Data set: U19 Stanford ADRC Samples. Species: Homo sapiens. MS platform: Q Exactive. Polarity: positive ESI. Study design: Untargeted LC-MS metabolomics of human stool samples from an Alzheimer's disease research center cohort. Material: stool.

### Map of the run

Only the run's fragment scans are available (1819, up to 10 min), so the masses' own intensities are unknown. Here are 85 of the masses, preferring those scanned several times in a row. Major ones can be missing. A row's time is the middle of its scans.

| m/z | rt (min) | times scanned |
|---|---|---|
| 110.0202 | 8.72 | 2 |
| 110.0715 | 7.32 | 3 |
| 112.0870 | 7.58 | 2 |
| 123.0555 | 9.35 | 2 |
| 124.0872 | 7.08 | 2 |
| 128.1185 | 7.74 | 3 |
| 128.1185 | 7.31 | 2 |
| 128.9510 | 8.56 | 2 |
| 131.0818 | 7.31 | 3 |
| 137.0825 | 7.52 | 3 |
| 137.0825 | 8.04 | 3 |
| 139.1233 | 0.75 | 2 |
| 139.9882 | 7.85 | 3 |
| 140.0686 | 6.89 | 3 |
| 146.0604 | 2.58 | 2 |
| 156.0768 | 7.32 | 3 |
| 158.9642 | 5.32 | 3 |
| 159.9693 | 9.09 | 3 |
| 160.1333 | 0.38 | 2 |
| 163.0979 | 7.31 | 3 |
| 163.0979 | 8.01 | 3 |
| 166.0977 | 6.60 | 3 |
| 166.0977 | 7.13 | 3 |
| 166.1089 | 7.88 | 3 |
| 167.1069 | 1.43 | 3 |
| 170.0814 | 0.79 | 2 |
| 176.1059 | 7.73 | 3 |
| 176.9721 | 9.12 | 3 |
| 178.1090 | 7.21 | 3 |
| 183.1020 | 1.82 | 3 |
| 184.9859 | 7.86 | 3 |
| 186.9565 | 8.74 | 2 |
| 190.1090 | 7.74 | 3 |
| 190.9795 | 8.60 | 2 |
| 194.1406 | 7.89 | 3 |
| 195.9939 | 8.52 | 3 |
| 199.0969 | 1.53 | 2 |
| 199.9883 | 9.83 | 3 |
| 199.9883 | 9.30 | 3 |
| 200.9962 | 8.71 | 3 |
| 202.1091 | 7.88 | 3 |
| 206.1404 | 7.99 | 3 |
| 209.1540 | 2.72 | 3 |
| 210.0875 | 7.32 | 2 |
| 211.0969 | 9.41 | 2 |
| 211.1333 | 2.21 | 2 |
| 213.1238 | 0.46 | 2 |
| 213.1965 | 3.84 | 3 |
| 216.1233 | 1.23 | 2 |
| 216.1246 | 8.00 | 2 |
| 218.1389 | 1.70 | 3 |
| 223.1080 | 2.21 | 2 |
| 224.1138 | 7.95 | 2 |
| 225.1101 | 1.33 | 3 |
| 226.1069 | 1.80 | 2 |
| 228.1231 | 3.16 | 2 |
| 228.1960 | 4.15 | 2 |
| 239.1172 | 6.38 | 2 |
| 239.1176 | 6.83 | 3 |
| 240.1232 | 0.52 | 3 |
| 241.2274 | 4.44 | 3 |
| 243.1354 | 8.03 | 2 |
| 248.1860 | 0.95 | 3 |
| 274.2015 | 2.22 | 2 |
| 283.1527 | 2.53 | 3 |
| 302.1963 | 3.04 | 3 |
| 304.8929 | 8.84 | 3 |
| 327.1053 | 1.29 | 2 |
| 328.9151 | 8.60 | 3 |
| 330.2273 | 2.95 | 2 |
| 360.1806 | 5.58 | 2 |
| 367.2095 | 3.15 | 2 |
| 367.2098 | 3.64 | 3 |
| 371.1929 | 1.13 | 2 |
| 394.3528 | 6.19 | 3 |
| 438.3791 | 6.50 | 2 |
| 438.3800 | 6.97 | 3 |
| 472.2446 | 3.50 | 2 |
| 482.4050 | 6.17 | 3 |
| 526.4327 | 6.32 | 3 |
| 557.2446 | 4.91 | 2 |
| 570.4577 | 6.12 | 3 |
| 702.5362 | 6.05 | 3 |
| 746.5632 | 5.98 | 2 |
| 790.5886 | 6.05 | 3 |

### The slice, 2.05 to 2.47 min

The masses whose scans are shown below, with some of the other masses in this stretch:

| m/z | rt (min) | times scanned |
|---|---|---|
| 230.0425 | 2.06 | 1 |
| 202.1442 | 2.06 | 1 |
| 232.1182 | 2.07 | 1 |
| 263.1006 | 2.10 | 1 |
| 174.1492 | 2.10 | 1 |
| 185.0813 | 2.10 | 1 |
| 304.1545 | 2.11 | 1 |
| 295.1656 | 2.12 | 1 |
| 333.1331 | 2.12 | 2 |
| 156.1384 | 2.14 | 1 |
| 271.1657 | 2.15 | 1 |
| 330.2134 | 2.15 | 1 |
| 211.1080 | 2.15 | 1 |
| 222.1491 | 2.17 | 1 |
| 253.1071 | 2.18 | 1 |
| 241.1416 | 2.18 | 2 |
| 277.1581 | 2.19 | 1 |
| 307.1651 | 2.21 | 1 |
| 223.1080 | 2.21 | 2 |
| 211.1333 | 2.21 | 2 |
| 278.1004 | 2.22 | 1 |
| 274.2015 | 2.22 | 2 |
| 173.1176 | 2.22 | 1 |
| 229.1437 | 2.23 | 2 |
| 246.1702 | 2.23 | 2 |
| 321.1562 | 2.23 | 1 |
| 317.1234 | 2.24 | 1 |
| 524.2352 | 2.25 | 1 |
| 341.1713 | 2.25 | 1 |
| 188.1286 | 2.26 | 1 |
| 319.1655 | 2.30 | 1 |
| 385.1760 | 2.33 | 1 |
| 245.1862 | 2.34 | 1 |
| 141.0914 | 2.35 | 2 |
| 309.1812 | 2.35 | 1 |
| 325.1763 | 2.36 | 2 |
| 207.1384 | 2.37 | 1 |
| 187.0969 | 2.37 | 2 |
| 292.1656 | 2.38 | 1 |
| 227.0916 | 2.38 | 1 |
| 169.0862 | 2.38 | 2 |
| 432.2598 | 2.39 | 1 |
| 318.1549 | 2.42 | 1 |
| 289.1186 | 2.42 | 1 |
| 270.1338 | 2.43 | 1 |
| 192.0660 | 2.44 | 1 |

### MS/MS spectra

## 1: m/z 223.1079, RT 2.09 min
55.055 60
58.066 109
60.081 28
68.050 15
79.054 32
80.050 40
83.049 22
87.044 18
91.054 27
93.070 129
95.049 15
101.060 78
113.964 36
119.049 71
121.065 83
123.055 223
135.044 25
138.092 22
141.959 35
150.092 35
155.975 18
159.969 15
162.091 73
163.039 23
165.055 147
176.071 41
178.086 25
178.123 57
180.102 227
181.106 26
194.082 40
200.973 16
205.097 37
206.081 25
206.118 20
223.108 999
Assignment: Ion formula C11H15N2O3+; adduct and structure open. Estimated probability 0.99.
Fragment ions:
55.055 C4H7+ (C7H8N2O3 lost)
58.066 C3H8N+ (C8H7NO3 lost)
60.081 C3H10N+ (C8H5NO3 lost)
68.050 C4H6N+ (C7H9NO3 lost)
79.054 C6H7+ (C5H8N2O3 lost)
80.050 C5H6N+ (C6H9NO3 lost)
83.049 C5H7O+ (C6H8N2O2 lost)
87.044 C4H7O2+ (C7H8N2O lost)
91.054 C7H7+ (C4H8N2O3 lost)
93.070 C7H9+ (C4H6N2O3 lost)
95.049 C6H7O+ (C5H8N2O2 lost)
101.060 C5H9O2+ (C6H6N2O lost)
119.049 C8H7O+ (C3H8N2O2 lost)
121.065 C8H9O+ (C3H6N2O2 lost)
123.055 C6H7N2O+ (C5H8O2 lost)
135.044 C8H7O2+ (C3H8N2O lost)
138.092 C8H12NO+ (C3H3NO2 lost)
150.092 C9H12NO+ (C2H3NO2 lost)
162.091 C10H12NO+ (CH3NO2 lost)
163.039 C9H7O3+ (C2H8N2 lost)
165.055 C9H9O3+ (C2H6N2 lost)
176.071 C10H10NO2+ (CH5NO lost)
178.086 C10H12NO2+ (CH3NO lost)
180.102 C10H14NO2+ (HNCO lost)
194.082 C10H12NO3+ (CH3N lost)
205.097 C11H13N2O2+ (H2O lost)
206.081 C11H12NO3+ (NH3 lost)
223.108 C11H15N2O3+ (precursor)

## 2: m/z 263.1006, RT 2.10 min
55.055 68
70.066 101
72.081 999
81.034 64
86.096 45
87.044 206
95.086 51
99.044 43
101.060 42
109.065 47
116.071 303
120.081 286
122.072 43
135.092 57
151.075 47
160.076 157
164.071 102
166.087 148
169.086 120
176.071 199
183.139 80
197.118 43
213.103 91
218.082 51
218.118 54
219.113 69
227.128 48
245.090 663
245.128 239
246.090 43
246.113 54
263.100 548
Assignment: Ion formula C11H16N2NaO4+; adduct and structure open. Another ion of the same compound would help confirm this. Estimated probability 0.91.
Fragment ions:
55.055 C4H7+
70.066 C4H8N+ (C7H8NNaO4 lost)
72.081 C4H10N+ (C7H6NNaO4 lost)
81.034 C5H5O+ (C6H11N2NaO3 lost)
86.096 C5H12N+ (C6H4NNaO4 lost)
87.044 C4H7O2+ (C7H9N2NaO2 lost)
95.086 C7H11+ (C4H5N2NaO4 lost)
99.044 C5H7O2+ (C6H9N2NaO2 lost)
101.060 C5H9O2+ (C6H7N2NaO2 lost)
109.065 C7H9O+ (C4H7N2NaO3 lost)
116.071 C5H10NO2+ (C6H6NNaO2 lost)
120.081 C8H10N+ (C3H6NNaO4 lost)
135.092 C8H11N2+ (C3H5NaO4 lost)
151.075 C9H11O2+ (C2H5N2NaO2 lost)
160.076 C10H10NO+
164.071 C9H10NO2+ (C2H6NNaO2 lost)
166.087 C9H12NO2+ (C2H4NNaO2 lost)
169.086 C9H13O3+ (C2H3N2NaO lost)
176.071 C10H10NO2+
245.090 C11H14N2NaO3+ (H2O lost)
263.100 C11H16N2NaO4+ (precursor)

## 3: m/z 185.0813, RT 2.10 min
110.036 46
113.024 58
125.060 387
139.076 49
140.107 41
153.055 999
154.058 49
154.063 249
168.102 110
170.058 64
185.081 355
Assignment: Ion formula C9H13O4+; adduct and structure open. Estimated probability 1.00.
Fragment ions:
113.024 C5H5O3+ (C4H8O lost)
125.060 C7H9O2+ (C2H4O2 lost)
139.076 C8H11O2+ (CH2O2 lost)
153.055 C8H9O3+ (CH4O lost)
154.063 C8H10O3+•
185.081 C9H13O4+ (precursor)

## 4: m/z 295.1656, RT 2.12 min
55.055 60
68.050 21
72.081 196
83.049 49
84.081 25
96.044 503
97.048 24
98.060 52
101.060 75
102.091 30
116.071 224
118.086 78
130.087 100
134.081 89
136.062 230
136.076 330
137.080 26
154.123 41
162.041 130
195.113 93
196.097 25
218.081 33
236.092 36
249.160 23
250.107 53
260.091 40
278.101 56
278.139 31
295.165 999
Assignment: Ion formula C15H23N2O4+; adduct and structure open. Estimated probability 1.00. Likely class: Carboxylic acids and derivatives.
Fragment ions:
55.055 C4H7+
68.050 C4H6N+
72.081 C4H10N+
83.049 C5H7O+
84.081 C5H10N+
96.044 C5H6NO+ (C10H17NO3 lost)
98.060 C5H8NO+ (C10H15NO3 lost)
101.060 C5H9O2+ (C10H14N2O2 lost)
102.091 C5H12NO+ (C10H11NO3 lost)
116.071 C5H10NO2+ (C10H13NO2 lost)
118.086 C5H12NO2+ (C10H11NO2 lost)
130.087 C6H12NO2+ (C9H11NO2 lost)
134.081 C5H12NO3+ (C10H11NO lost)
136.076 C8H10NO+ (C7H13NO3 lost)
154.123 C9H16NO+ (C6H7NO3 lost)
195.113 C10H15N2O2+ (C5H8O2 lost)
196.097 C10H14NO3+ (C5H9NO lost)
218.081 C12H12NO3+
236.092 C12H14NO4+ (C3H9N lost)
249.160 C14H21N2O2+ (CH2O2 lost)
250.107 C13H16NO4+ (C2H7N lost)
278.139 C15H20NO4+ (NH3 lost)
295.165 C15H23N2O4+ (precursor)

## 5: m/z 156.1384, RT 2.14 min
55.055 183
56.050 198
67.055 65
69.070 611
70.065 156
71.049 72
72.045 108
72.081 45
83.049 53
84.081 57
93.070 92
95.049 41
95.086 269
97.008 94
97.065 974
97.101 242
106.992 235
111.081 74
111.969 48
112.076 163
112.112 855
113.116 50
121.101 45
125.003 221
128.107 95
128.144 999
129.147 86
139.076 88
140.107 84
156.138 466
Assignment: Ion formula C9H18NO+; adduct and structure open. Estimated probability 0.97.
Fragment ions:
55.055 C4H7+ (C5H11NO lost)
56.050 C3H6N+ (C6H12O lost)
67.055 C5H7+ (C4H11NO lost)
69.070 C5H9+ (C4H9NO lost)
70.065 C4H8N+ (C5H10O lost)
71.049 C4H7O+ (C5H11N lost)
72.045 C3H6NO+ (C6H12 lost)
72.081 C4H10N+ (C5H8O lost)
83.049 C5H7O+ (C4H11N lost)
84.081 C5H10N+ (C4H8O lost)
93.070 C7H9+
95.086 C7H11+ (C2H7NO lost)
97.065 C6H9O+ (C3H9N lost)
97.101 C7H13+ (C2H5NO lost)
111.081 C7H11O+ (C2H7N lost)
112.076 C6H10NO+ (C3H8 lost)
112.112 C7H14N+ (C2H4O lost)
121.101 C9H13+ (H2O + NH3 lost)
128.107 C7H14NO+ (C2H4 lost)
128.144 C8H18N+ (CO lost)
140.107 C8H14NO+ (CH4 lost)
156.138 C9H18NO+ (precursor)

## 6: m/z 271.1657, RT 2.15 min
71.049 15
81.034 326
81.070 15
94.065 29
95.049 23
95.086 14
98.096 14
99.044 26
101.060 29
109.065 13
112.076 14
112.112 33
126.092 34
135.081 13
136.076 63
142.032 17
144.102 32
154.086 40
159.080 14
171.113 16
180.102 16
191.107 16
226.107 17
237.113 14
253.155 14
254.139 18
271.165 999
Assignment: Tentative composition C13H23N2O4+. Estimated probability 0.79.
Fragment ions:
71.049 C4H7O+
81.034 C5H5O+ (C8H18N2O3 lost)
81.070 C6H9+ (C7H14N2O4 lost)
94.065 C6H8N+ (C7H15NO4 lost)
95.049 C6H7O+ (C7H16N2O3 lost)
95.086 C7H11+ (C6H12N2O4 lost)
98.096 C6H12N+ (C7H11NO4 lost)
99.044 C5H7O2+ (C8H16N2O2 lost)
101.060 C5H9O2+ (C8H14N2O2 lost)
109.065 C7H9O+ (C6H14N2O3 lost)
112.076 C6H10NO+ (C7H13NO3 lost)
112.112 C7H14N+ (C6H9NO4 lost)
126.092 C7H12NO+ (C6H11NO3 lost)
135.081 C9H11O+ (C4H12N2O3 lost)
136.076 C8H10NO+ (C5H13NO3 lost)
144.102 C7H14NO2+ (C6H9NO2 lost)
154.086 C8H12NO2+ (C5H11NO2 lost)
159.080 C11H11O+
171.113 C8H15N2O2+ (C5H8O2 lost)
180.102 C10H14NO2+ (C3H9NO2 lost)
191.107 C12H15O2+
226.107 C11H16NO4+ (C2H7N lost)
253.155 C13H21N2O3+ (H2O lost)
254.139 C13H20NO4+ (NH3 lost)
271.165 C13H23N2O4+ (precursor)

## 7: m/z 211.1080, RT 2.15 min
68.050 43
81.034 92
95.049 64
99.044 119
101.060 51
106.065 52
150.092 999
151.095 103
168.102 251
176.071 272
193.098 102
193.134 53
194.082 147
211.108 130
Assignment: Likely formula C10H14N2O3 ([M+H]+, ion C10H15N2O3+). Estimated probability 0.92.
Fragment ions:
68.050 C4H6N+ (C6H9NO3 lost)
81.034 C5H5O+ (C5H10N2O2 lost)
95.049 C6H7O+ (C4H8N2O2 lost)
99.044 C5H7O2+ (C5H8N2O lost)
101.060 C5H9O2+ (C5H6N2O lost)
106.065 C7H8N+ (C3H7NO3 lost)
150.092 C9H12NO+ (CH3NO2 lost)
168.102 C9H14NO2+ (HNCO lost)
176.071 C10H10NO2+ (H2O + NH3 lost)
193.098 C10H13N2O2+ (H2O lost)
194.082 C10H12NO3+ (NH3 lost)
211.108 C10H15N2O3+ (precursor)

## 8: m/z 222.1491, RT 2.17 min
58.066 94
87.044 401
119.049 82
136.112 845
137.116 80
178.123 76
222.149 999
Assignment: Ion formula C13H20NO2+; adduct and structure open. Estimated probability 0.99.
Fragment ions:
58.066 C3H8N+ (C10H12O2 lost)
87.044 C4H7O2+ (C9H13N lost)
119.049 C8H7O+ (C5H13NO lost)
136.112 C9H14N+ (C4H6O2 lost)
178.123 C11H16NO+ (C2H4O lost)
222.149 C13H20NO2+ (precursor)

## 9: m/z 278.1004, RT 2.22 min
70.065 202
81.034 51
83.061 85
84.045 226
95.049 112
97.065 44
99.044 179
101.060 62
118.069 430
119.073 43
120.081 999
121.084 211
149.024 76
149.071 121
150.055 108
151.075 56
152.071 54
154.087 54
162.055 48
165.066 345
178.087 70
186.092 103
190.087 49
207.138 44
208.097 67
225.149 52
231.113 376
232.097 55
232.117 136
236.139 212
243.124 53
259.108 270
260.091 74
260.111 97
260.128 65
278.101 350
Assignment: Tentative composition C12H17NNaO5+. Another ion of the same compound would help confirm this.

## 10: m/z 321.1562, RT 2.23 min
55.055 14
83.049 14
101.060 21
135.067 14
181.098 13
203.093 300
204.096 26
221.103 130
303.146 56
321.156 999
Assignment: Level 4: C15H20N4O4 | [M+H]+.
Fragment ions:
55.055 C4H7+
83.049 C5H7O+
101.060 C5H9O2+
135.067 C6H7N4+ (C9H14O4 lost)
181.098 C9H13N2O2+ (C6H8N2O2 lost)
203.093 C10H11N4O+ (C5H10O3 lost)
221.103 C10H13N4O2+ (C5H8O2 lost)
303.146 C15H19N4O3+ (H2O lost)
321.156 C15H21N4O4+ (precursor)

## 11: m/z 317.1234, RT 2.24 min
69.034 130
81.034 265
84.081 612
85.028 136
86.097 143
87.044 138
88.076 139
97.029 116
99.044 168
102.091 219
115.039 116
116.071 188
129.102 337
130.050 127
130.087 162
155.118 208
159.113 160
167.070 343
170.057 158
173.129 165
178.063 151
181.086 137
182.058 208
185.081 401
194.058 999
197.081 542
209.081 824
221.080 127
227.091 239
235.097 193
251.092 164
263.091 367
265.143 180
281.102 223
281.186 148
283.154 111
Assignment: Mass differences fit 2 H2O to 281.102, 3 H2O to 263.091, C5H8O4 to 185.081. By mass alone: 159.113 C7H15N2O2+, 155.118 C8H15N2O+, 130.087 C6H12NO2+, 130.050 C5H8NO3+, 129.102 C6H13N2O+, 116.071 C5H10NO2+, 115.039 C5H7O3+, 102.091 C5H12NO+, 99.044 C5H7O2+, 97.029 C5H5O2+, 88.076 C4H10NO+, 87.044 C4H7O2+, 86.097 C5H12N+, 85.028 C4H5O2+, 84.081 C5H10N+, 81.034 C5H5O+, 69.034 C4H5O+. Possible markers: 84.081 (lysine or pipecolate immonium). No confident formula. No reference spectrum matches.

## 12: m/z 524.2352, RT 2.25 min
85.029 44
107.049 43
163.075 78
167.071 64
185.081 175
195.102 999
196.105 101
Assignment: Likely formula C22H34O13 ([M+NH4]+, ion C22H38NO13+). Estimated probability 1.00.
Fragment ions:
85.029 C4H5O2+
107.049 C7H7O+
163.075 C10H11O2+
167.071 C9H11O3+
185.081 C9H13O4+
195.102 C11H15O3+

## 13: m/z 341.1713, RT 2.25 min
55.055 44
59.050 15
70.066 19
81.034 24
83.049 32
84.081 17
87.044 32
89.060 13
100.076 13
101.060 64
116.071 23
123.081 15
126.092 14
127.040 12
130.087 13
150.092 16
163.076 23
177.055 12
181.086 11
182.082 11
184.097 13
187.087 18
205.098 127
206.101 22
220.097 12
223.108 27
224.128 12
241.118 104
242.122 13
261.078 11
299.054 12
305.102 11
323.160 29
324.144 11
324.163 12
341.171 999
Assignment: Likely formula C16H24N2O6 ([M+H]+, ion C16H25N2O6+). Estimated probability 0.73.
Fragment ions:
55.055 C4H7+
59.050 C3H7O+
70.066 C4H8N+
81.034 C5H5O+
83.049 C5H7O+
84.081 C5H10N+
87.044 C4H7O2+
89.060 C4H9O2+
100.076 C5H10NO+
101.060 C5H9O2+
116.071 C5H10NO2+
123.081 C8H11O+
126.092 C7H12NO+
127.040 C6H7O3+
130.087 C6H12NO2+
150.092 C9H12NO+ (C7H13NO5 lost)
163.076 C10H11O2+ (C6H14N2O4 lost)
177.055 C10H9O3+ (C6H16N2O3 lost)
181.086 C10H13O3+ (C6H12N2O3 lost)
182.082 C9H12NO3+ (C7H13NO3 lost)
184.097 C9H14NO3+ (C7H11NO3 lost)
187.087 C11H11N2O+
205.098 C11H13N2O2+ (C5H12O4 lost)
220.097 C12H14NO3+ (C4H11NO3 lost)
223.108 C11H15N2O3+ (C5H10O3 lost)
224.128 C12H18NO3+ (C4H7NO3 lost)
241.118 C11H17N2O4+ (C5H8O2 lost)
323.160 C16H23N2O5+ (H2O lost)
324.144 C16H22NO6+ (NH3 lost)
341.171 C16H25N2O6+ (precursor)

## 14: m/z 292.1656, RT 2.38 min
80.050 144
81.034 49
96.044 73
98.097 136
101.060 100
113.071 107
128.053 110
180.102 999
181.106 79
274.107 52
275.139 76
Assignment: Tentative composition C15H22N3O3+. Estimated probability 0.68.
Fragment ions:
80.050 C5H6N+
81.034 C5H5O+
96.044 C5H6NO+ (C10H16N2O2 lost)
98.097 C6H12N+ (C9H10N2O3 lost)
101.060 C5H9O2+ (C10H13N3O lost)
113.071 C5H9N2O+ (C10H13NO2 lost)
180.102 C10H14NO2+ (C5H8N2O lost)
275.139 C15H19N2O3+ (NH3 lost)

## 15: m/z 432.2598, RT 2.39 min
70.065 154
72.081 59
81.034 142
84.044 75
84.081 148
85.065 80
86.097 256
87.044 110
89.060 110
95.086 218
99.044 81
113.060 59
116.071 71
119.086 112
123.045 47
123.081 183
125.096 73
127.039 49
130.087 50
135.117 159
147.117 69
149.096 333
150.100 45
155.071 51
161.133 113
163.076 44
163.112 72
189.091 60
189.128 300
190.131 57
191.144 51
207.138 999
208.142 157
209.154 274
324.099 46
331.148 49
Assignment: Ion formula C21H38NO8+; adduct and structure open. Estimated probability 0.93.
Fragment ions:
81.034 C5H5O+
85.065 C5H9O+
87.044 C4H7O2+
89.060 C4H9O2+
95.086 C7H11+
99.044 C5H7O2+
113.060 C6H9O2+
119.086 C9H11+
123.045 C7H7O2+
123.081 C8H11O+
125.096 C8H13O+
127.039 C6H7O3+
135.117 C10H15+
147.117 C11H15+
149.096 C10H13O+
155.071 C8H11O3+
161.133 C12H17+
163.076 C10H11O2+
163.112 C11H15O+
189.091 C12H13O2+
189.128 C13H17O+
191.144 C13H19O+
207.138 C13H19O2+
209.154 C13H21O2+

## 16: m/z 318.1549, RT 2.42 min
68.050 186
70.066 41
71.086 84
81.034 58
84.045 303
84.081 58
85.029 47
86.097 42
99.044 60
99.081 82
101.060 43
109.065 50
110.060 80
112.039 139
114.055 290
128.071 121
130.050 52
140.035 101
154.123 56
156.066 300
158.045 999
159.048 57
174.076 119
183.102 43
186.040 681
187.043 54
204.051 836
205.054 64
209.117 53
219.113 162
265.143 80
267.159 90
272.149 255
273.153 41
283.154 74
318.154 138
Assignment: Likely formula C14H23NO7 ([M+H]+, ion C14H24NO7+). Estimated probability 0.97. Likely class: Carboxylic acids and derivatives.
Fragment ions:
68.050 C4H6N+
70.066 C4H8N+
71.086 C5H11+
81.034 C5H5O+
84.045 C4H6NO+
84.081 C5H10N+
85.029 C4H5O2+
86.097 C5H12N+
99.044 C5H7O2+
99.081 C6H11O+
101.060 C5H9O2+
109.065 C7H9O+
110.060 C6H8NO+
112.039 C5H6NO2+
114.055 C5H8NO2+
128.071 C6H10NO2+ (C8H14O5 lost)
130.050 C5H8NO3+ (C9H16O4 lost)
140.035 C6H6NO3+ (C8H18O4 lost)
154.123 C9H16NO+ (C5H8O6 lost)
156.066 C7H10NO3+ (C7H14O4 lost)
158.045 C6H8NO4+ (C8H16O3 lost)
174.076 C7H12NO4+ (C7H12O3 lost)
183.102 C10H15O3+ (C4H9NO4 lost)
186.040 C7H8NO5+ (C7H16O2 lost)
204.051 C7H10NO6+ (C7H14O lost)
209.117 C12H17O3+ (C2H7NO4 lost)
272.149 C13H22NO5+ (CH2O2 lost)
318.154 C14H24NO7+ (precursor)

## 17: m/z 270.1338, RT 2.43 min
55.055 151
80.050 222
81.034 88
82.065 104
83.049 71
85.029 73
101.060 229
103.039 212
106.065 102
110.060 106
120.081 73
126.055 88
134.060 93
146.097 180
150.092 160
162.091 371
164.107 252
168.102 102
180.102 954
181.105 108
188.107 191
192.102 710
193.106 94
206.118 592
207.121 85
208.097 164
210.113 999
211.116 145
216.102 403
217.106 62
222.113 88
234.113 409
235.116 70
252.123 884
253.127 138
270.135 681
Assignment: Likely formula C13H19NO5 ([M+H]+, ion C13H20NO5+). Estimated probability 0.73.
Fragment ions:
55.055 C4H7+
80.050 C5H6N+ (C8H14O5 lost)
81.034 C5H5O+ (C8H15NO4 lost)
82.065 C5H8N+ (C8H12O5 lost)
83.049 C5H7O+ (C8H13NO4 lost)
85.029 C4H5O2+ (C9H15NO3 lost)
101.060 C5H9O2+ (C8H11NO3 lost)
103.039 C4H7O3+ (C9H13NO2 lost)
106.065 C7H8N+ (C6H12O5 lost)
110.060 C6H8NO+ (C7H12O4 lost)
120.081 C8H10N+ (C5H10O5 lost)
126.055 C6H8NO2+ (C7H12O3 lost)
134.060 C8H8NO+ (C5H12O4 lost)
146.097 C10H12N+ (C3H8O5 lost)
150.092 C9H12NO+ (C4H8O4 lost)
162.091 C10H12NO+ (C3H8O4 lost)
164.107 C10H14NO+ (C3H6O4 lost)
168.102 C9H14NO2+ (C4H6O3 lost)
180.102 C10H14NO2+ (C3H6O3 lost)
188.107 C12H14NO+
192.102 C11H14NO2+ (C2H6O3 lost)
206.118 C12H16NO2+ (CH2O2 + H2O lost)
208.097 C11H14NO3+ (C2H6O2 lost)
210.113 C11H16NO3+ (C2H4O2 lost)
216.102 C13H14NO2+ (3 H2O lost)
222.113 C12H16NO3+ (CH4O2 lost)
234.113 C13H16NO3+ (2 H2O lost)
252.123 C13H18NO4+ (H2O lost)
270.135 C13H20NO5+ (precursor)

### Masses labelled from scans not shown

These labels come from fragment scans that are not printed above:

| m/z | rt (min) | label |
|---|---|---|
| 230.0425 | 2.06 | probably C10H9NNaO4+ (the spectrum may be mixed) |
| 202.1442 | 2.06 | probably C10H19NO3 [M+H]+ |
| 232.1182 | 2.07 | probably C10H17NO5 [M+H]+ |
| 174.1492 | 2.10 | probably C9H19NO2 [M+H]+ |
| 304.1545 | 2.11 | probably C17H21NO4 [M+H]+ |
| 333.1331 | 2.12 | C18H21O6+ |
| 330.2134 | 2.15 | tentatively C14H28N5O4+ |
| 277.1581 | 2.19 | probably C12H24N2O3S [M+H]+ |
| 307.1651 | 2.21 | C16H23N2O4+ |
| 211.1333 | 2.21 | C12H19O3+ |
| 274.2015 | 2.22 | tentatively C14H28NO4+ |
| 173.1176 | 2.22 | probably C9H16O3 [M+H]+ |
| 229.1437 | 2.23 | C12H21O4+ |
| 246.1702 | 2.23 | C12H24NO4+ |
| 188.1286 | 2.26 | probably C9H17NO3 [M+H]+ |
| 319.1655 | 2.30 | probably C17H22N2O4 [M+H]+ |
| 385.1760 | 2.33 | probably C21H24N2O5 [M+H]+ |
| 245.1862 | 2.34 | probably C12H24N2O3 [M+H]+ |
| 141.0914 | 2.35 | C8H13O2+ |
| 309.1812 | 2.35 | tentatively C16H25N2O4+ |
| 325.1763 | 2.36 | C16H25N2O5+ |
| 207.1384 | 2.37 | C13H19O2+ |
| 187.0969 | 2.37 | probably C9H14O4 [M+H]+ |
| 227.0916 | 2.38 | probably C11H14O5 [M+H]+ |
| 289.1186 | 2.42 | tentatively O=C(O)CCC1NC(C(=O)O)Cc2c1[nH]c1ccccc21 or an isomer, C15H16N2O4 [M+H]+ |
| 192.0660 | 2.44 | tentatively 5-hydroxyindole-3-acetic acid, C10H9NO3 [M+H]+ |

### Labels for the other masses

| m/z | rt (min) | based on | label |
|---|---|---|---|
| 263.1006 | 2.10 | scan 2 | probably C11H16N2NaO4+ |
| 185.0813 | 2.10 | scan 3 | C9H13O4+ |
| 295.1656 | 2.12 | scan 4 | C15H23N2O4+ |
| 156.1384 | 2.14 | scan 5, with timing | probably [M+H-H2O]+ of the molecule that gives 174.1492 (C9H19NO2) |
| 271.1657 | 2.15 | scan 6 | tentatively C13H23N2O4+ |
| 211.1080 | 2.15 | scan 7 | probably C10H14N2O3 [M+H]+ |
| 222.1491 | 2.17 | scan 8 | C13H20NO2+ |
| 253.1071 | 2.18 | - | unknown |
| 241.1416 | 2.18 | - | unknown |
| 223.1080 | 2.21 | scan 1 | C11H15N2O3+ |
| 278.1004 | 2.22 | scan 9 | tentatively C12H17NNaO5+ |
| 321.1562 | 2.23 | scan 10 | probably C15H20N4O4 [M+H]+ |
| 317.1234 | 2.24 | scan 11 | unknown |
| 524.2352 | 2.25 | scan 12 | probably C22H34O13 [M+NH4]+ |
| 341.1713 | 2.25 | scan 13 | probably C16H24N2O6 [M+H]+ |
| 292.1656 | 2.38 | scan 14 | tentatively C15H22N3O3+ |
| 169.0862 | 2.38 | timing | probably [M+H-H2O]+ of the molecule that gives 187.0969 (C9H14O4) |
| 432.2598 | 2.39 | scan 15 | C21H38NO8+ |
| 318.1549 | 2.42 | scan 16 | probably C14H23NO7 [M+H]+ |
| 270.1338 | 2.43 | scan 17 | probably C13H19NO5 [M+H]+ |

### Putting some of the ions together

- At 2.10 min, 2 masses probably come from one molecule, C9H19NO2: 174.1492 [M+H]+ and 156.1384 [M+H-H2O]+.
- At 2.37 min, 2 masses probably come from one molecule, C9H14O4: 187.0969 [M+H]+ and 169.0862 [M+H-H2O]+.